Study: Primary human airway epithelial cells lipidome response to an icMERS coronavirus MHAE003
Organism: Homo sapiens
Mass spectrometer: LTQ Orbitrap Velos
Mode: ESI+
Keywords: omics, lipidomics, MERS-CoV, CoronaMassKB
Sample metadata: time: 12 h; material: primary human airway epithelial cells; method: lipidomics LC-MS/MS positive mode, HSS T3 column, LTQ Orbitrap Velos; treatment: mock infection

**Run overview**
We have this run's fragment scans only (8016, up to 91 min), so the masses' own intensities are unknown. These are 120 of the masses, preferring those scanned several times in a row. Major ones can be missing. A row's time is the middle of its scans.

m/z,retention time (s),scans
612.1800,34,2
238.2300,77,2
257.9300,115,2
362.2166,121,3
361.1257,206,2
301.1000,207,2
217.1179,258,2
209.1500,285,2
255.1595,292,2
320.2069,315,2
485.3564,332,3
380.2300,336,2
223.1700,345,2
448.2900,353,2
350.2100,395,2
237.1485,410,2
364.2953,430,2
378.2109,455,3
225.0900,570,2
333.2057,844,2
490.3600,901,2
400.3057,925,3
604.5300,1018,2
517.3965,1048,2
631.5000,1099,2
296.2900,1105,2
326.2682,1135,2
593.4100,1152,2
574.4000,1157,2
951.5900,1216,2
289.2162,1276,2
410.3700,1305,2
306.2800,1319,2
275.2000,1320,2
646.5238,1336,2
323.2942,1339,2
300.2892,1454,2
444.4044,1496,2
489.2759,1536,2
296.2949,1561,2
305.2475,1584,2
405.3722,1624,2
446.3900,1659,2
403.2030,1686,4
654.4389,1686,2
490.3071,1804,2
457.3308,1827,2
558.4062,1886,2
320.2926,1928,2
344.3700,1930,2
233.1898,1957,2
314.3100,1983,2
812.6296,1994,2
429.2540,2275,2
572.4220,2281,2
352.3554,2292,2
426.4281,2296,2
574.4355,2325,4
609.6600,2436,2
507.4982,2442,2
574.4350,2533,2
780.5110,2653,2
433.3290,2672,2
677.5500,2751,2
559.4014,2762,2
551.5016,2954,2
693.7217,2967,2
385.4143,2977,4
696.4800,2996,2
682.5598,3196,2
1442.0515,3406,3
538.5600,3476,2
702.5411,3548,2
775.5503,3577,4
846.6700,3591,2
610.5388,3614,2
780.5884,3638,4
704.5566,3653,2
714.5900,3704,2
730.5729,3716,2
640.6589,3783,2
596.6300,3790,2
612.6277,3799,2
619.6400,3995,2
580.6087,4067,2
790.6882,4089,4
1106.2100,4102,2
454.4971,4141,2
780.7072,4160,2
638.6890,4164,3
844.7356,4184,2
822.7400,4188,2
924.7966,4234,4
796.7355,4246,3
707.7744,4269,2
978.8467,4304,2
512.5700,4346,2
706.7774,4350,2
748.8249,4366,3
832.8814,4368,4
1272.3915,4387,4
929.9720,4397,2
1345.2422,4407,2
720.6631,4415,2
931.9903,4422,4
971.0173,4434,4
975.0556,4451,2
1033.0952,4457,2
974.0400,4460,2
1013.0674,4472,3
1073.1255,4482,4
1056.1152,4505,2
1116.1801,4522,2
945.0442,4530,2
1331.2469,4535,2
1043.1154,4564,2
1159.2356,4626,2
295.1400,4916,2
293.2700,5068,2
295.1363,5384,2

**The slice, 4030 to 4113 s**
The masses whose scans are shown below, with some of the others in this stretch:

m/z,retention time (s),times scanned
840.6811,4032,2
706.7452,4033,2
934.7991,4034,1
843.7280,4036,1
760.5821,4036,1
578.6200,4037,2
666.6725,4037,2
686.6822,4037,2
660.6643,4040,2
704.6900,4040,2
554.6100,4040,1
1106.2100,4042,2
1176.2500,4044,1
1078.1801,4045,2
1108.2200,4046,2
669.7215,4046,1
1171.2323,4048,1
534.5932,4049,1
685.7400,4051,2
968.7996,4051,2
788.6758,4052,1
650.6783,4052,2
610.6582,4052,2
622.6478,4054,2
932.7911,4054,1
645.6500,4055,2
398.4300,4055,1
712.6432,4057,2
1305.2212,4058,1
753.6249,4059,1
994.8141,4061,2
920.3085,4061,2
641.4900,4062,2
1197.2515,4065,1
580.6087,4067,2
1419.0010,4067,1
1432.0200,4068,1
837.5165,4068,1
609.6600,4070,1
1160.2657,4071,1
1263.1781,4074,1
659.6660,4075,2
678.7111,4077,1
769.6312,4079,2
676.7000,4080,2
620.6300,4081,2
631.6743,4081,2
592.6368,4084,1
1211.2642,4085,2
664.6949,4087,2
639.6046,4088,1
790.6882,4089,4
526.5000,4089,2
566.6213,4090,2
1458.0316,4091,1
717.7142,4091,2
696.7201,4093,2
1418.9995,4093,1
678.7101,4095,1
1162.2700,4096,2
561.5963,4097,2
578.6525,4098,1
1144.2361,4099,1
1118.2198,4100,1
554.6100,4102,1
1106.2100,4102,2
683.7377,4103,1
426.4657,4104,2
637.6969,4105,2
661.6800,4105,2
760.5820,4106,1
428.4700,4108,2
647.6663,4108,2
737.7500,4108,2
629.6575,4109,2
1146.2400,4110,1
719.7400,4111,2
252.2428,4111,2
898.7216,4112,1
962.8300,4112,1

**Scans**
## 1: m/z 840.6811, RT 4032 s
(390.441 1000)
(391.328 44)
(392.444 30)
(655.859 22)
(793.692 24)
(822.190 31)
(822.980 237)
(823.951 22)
Tentative composition C49H95NO7P+. Much of the strong signal is not assigned to this ion.

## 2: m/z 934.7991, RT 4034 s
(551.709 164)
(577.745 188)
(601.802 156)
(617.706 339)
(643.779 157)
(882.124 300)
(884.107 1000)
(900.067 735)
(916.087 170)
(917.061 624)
Tentative composition C57H108NO8+. This scan alone may not settle the call. Much of the strong signal is not assigned to this ion.

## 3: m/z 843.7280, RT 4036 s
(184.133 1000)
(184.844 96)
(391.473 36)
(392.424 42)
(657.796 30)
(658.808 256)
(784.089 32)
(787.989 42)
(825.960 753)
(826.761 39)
Composition C49H100N2O6P+; not identified further. This scan alone may not settle the call.

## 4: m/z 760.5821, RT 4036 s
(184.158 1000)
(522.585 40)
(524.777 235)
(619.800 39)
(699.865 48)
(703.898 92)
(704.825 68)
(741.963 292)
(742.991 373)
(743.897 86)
Composition C42H83NO8P+; not identified further. This scan alone may not settle the call. Much of the strong signal is not assigned to this ion.

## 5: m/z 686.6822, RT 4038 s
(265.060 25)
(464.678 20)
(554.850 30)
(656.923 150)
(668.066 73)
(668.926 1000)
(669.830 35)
Composition C46H88NO2+; not identified further. This scan alone may not settle the call. Much of the strong signal is not assigned to this ion.

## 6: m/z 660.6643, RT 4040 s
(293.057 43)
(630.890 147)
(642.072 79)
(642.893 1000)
Composition C44H86NO2+; not identified further. This scan alone may not settle the call.

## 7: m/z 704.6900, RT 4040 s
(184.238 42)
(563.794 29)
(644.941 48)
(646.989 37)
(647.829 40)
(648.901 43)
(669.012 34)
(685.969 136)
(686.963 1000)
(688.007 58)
Tentative composition C46H90NO3+. Another ion of the same compound would help confirm this.

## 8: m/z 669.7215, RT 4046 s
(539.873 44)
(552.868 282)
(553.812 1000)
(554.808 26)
Reads as inorganic or metal-containing ion. This scan alone may not settle the call.

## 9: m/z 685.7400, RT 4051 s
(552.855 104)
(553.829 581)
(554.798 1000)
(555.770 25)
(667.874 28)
Reads as inorganic or metal-containing ion. This scan alone may not settle the call.

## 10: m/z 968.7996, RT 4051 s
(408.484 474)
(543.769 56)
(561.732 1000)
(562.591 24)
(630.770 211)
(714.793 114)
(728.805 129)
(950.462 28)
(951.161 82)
Tentative composition C57H111NO8P+. This scan alone may not settle the call.

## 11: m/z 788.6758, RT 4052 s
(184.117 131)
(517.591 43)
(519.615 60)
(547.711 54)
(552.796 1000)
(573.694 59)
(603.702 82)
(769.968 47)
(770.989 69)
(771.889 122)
Tentative composition C49H90NO6+. This scan alone may not settle the call. Much of the strong signal is not assigned to this ion.

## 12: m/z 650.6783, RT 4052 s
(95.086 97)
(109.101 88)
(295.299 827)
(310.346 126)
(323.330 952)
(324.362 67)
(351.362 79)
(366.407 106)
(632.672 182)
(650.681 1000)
Tentative composition C43H88NO2+.
Fragment ions: 650.681 = C43H88NO2+ (precursor); 632.672 = C43H86NO+ loss of H2O; 366.407 = C25H52N+; 351.362 = C24H47O+; 324.362 = C22H46N+; 323.330 = C22H43O+; 310.346 = C21H44N+; 295.299 = C20H39O+; 109.101 = C8H13+; 95.086 = C7H11+

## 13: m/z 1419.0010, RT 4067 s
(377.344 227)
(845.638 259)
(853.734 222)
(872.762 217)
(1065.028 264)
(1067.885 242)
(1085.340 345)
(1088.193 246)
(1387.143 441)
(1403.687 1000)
Tentative composition C77H146NO17P2+. Much of the strong signal is not assigned to this ion.

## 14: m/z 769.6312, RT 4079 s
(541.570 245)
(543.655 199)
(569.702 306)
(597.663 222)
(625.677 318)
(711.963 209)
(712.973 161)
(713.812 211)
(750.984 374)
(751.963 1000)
Tentative composition C47H86NaO6+. This scan alone may not settle the call.

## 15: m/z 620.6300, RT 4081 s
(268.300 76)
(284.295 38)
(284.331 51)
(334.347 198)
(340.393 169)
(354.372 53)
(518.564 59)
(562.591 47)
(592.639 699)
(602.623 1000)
Reads as inorganic or metal-containing ion. This scan alone may not settle the call.

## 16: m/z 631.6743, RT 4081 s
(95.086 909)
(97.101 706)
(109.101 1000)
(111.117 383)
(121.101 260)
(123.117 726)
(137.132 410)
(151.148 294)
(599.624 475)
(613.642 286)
Low-mass fragments fit 151.148 C11H19+, 137.132 C10H17+, 123.117 C9H15+, 121.101 C9H13+, 111.117 C8H15+, 109.101 C8H13+, 97.101 C7H13+, 95.086 C7H11+. Formula candidates: C44H87O+, score 0.32.

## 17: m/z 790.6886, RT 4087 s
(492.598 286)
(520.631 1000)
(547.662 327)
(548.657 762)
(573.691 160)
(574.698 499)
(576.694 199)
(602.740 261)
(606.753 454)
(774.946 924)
Composition C49H92NO6+; not identified further. This scan alone may not settle the call. Much of the strong signal is not assigned to this ion.

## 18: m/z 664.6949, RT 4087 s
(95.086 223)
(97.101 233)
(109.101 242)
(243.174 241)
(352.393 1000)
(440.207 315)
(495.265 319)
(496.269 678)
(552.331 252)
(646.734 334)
Tentative composition C44H90NO2+. This scan alone may not settle the call.

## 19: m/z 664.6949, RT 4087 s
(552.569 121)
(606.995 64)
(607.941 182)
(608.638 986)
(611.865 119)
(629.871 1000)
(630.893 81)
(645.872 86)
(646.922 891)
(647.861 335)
Tentative composition C44H90NO2+. This scan alone may not settle the call.

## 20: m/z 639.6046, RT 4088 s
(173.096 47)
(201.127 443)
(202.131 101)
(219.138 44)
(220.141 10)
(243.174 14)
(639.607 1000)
Formula candidates: C44H79O2+, score 0.70; C39H79N2O4+, score 0.12. If right, neutral C44H78O2, [M+H]+. Assuming C44H79O2+: fragment formulas: 219.138 C14H19O2+, 201.127 C14H17O+, 173.096 C12H13O+.

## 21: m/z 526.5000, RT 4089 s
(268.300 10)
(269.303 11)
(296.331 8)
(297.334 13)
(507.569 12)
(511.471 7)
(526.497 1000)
Reads as inorganic or metal-containing ion. This scan alone may not settle the call.

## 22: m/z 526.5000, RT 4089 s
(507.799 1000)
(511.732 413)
Reads as inorganic or metal-containing ion. This scan alone may not settle the call.

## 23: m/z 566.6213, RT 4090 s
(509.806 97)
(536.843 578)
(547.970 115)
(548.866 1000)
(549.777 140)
Reads as inorganic or metal-containing ion. This scan alone may not settle the call.

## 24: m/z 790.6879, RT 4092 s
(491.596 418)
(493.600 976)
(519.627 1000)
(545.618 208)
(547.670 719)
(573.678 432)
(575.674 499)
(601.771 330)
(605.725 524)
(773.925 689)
Composition C49H92NO6+; not identified further. This scan alone may not settle the call.

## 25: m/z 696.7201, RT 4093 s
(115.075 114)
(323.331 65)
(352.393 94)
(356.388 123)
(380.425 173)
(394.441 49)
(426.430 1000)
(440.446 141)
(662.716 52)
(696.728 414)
Formula candidates: C45H94NO3+, score 0.44.

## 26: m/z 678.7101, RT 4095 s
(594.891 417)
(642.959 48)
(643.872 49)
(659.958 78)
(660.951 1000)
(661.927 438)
Reads as inorganic or metal-containing ion. This scan alone may not settle the call.

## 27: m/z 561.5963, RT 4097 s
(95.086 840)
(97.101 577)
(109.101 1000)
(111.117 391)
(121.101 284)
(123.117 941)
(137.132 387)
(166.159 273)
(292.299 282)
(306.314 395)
Low-mass fragments fit 166.159 C11H20N+, 137.132 C10H17+, 123.117 C9H15+, 121.101 C9H13+, 111.117 C8H15+, 109.101 C8H13+, 97.101 C7H13+, 95.086 C7H11+.

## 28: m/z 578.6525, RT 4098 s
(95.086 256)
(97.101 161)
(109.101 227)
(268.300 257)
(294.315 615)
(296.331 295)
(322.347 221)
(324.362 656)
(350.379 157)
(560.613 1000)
Low-mass fragments fit 109.101 C8H13+, 97.101 C7H13+, 95.086 C7H11+.

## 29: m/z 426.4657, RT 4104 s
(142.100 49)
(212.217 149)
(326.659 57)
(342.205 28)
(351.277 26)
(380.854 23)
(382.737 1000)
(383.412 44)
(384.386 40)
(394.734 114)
Composition C28H60NO+; not identified further. This scan alone may not settle the call. Much of the strong signal is not assigned to this ion.

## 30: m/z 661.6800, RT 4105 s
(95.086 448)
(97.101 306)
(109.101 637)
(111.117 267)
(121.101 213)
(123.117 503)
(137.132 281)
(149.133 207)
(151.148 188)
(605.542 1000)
Low-mass fragments fit 151.148 C11H19+, 149.133 C11H17+, 137.132 C10H17+, 123.117 C9H15+, 121.101 C9H13+, 111.117 C8H15+, 109.101 C8H13+, 97.101 C7H13+, 95.086 C7H11+.

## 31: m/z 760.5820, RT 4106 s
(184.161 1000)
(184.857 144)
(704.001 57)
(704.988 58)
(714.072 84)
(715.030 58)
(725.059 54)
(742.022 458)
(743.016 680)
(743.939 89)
Tentative composition C42H83NO8P+. Much of the strong signal is not assigned to this ion.

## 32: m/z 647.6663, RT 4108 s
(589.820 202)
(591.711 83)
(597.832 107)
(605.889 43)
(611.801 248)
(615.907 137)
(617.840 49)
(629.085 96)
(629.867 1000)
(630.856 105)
Tentative composition C44H87O2+. This scan alone may not settle the call.

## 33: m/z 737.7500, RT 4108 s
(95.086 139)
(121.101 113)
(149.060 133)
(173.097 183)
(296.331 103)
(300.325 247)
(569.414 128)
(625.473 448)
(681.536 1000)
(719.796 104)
Low-mass fragments fit 121.101 C9H13+, 95.086 C7H11+.

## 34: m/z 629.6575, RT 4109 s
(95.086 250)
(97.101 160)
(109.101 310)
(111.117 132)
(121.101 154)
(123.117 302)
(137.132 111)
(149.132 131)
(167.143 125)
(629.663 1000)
Tentative composition C44H85O+.
Fragment ions: 629.663 = C44H85O+ (precursor); 167.143 = C11H19O+; 149.132 = C11H17+; 137.132 = C10H17+; 123.117 = C9H15+; 121.101 = C9H13+; 111.117 = C8H15+; 109.101 = C8H13+; 97.101 = C7H13+; 95.086 = C7H11+

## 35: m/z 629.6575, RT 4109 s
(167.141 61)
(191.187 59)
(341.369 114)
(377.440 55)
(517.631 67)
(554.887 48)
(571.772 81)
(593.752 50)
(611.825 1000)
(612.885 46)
Tentative composition C44H85O+. This scan alone may not settle the call.

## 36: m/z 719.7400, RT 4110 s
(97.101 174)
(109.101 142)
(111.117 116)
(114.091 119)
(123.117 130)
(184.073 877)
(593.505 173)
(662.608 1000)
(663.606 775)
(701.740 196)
Low-mass fragments fit 123.117 C9H15+, 111.117 C8H15+, 109.101 C8H13+, 97.101 C7H13+.

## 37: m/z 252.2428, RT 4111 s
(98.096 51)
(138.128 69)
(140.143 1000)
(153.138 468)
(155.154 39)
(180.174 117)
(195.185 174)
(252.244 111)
C15H30N3+; most likely C15H29N3 as [M+H]+. No structure assigned.
Fragment ions: 252.244 = C15H30N3+ (precursor); 195.185 = C12H23N2+ loss of C3H7N; 180.174 = C12H22N+ loss of C3H8N2; 153.138 = C9H17N2+ loss of C6H13N; 140.143 = C9H18N+ loss of C6H12N2; 138.128 = C9H16N+ loss of C6H14N2; 98.096 = C6H12N+ loss of C9H18N2

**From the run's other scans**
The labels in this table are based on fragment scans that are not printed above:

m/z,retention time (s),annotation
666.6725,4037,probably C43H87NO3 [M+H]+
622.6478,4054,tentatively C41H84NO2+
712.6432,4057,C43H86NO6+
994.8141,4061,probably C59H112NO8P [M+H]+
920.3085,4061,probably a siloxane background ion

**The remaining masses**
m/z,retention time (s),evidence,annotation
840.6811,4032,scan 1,tentatively C49H95NO7P+ (the spectrum may be mixed)
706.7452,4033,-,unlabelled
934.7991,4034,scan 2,tentatively C57H108NO8+ (the spectrum may be mixed)
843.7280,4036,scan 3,probably C49H100N2O6P+
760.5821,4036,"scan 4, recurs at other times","probably C42H83NO8P+ (the spectrum may be mixed) (perhaps background, or a peak's tail)"
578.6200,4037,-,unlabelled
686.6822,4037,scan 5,probably C46H88NO2+ (the spectrum may be mixed)
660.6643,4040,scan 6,probably C44H86NO2+
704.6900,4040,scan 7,tentatively C46H90NO3+
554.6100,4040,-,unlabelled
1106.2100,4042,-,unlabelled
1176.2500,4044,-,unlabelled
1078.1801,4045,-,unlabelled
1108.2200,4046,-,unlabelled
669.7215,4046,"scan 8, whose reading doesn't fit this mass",unlabelled
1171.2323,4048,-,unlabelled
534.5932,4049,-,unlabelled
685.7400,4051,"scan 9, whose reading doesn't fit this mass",unlabelled
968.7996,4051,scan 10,tentatively C57H111NO8P+
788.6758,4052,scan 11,tentatively C49H90NO6+ (the spectrum may be mixed)
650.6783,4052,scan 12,tentatively C43H88NO2+
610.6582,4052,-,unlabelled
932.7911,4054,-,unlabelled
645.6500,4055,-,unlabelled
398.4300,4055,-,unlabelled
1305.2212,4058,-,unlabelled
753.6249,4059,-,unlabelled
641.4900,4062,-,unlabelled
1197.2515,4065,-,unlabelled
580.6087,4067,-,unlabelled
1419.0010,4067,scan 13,tentatively C77H146NO17P2+ (the spectrum may be mixed)
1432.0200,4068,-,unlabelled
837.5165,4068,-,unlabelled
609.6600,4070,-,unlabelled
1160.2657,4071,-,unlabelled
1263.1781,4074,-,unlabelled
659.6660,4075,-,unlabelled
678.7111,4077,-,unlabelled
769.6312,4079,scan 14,tentatively C47H86NaO6+
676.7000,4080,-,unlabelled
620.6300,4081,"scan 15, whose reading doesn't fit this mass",unlabelled
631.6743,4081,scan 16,unlabelled
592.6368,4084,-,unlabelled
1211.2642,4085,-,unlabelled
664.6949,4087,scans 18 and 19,tentatively C44H90NO2+
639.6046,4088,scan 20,unlabelled
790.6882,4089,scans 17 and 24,probably C49H92NO6+ (the spectrum may be mixed)
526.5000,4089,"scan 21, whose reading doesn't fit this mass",unlabelled
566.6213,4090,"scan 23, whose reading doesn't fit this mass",unlabelled
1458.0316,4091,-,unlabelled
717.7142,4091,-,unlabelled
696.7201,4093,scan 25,unlabelled
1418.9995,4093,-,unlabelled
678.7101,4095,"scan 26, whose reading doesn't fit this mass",unlabelled
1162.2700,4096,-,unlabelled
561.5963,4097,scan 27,unlabelled
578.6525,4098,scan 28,unlabelled
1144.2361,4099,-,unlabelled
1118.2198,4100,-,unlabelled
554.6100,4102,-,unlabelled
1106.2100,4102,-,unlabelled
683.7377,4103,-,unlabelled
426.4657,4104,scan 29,probably C28H60NO+ (the spectrum may be mixed)
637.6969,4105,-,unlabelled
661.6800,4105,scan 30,unlabelled
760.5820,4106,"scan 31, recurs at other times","tentatively C42H83NO8P+ (the spectrum may be mixed) (perhaps background, or a peak's tail)"
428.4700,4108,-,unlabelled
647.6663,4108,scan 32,tentatively C44H87O2+
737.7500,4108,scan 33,unlabelled
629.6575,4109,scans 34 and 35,tentatively C44H85O+
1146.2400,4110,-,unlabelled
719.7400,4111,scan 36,unlabelled
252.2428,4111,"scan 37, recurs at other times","probably C15H29N3 [M+H]+ (perhaps background, or a peak's tail)"
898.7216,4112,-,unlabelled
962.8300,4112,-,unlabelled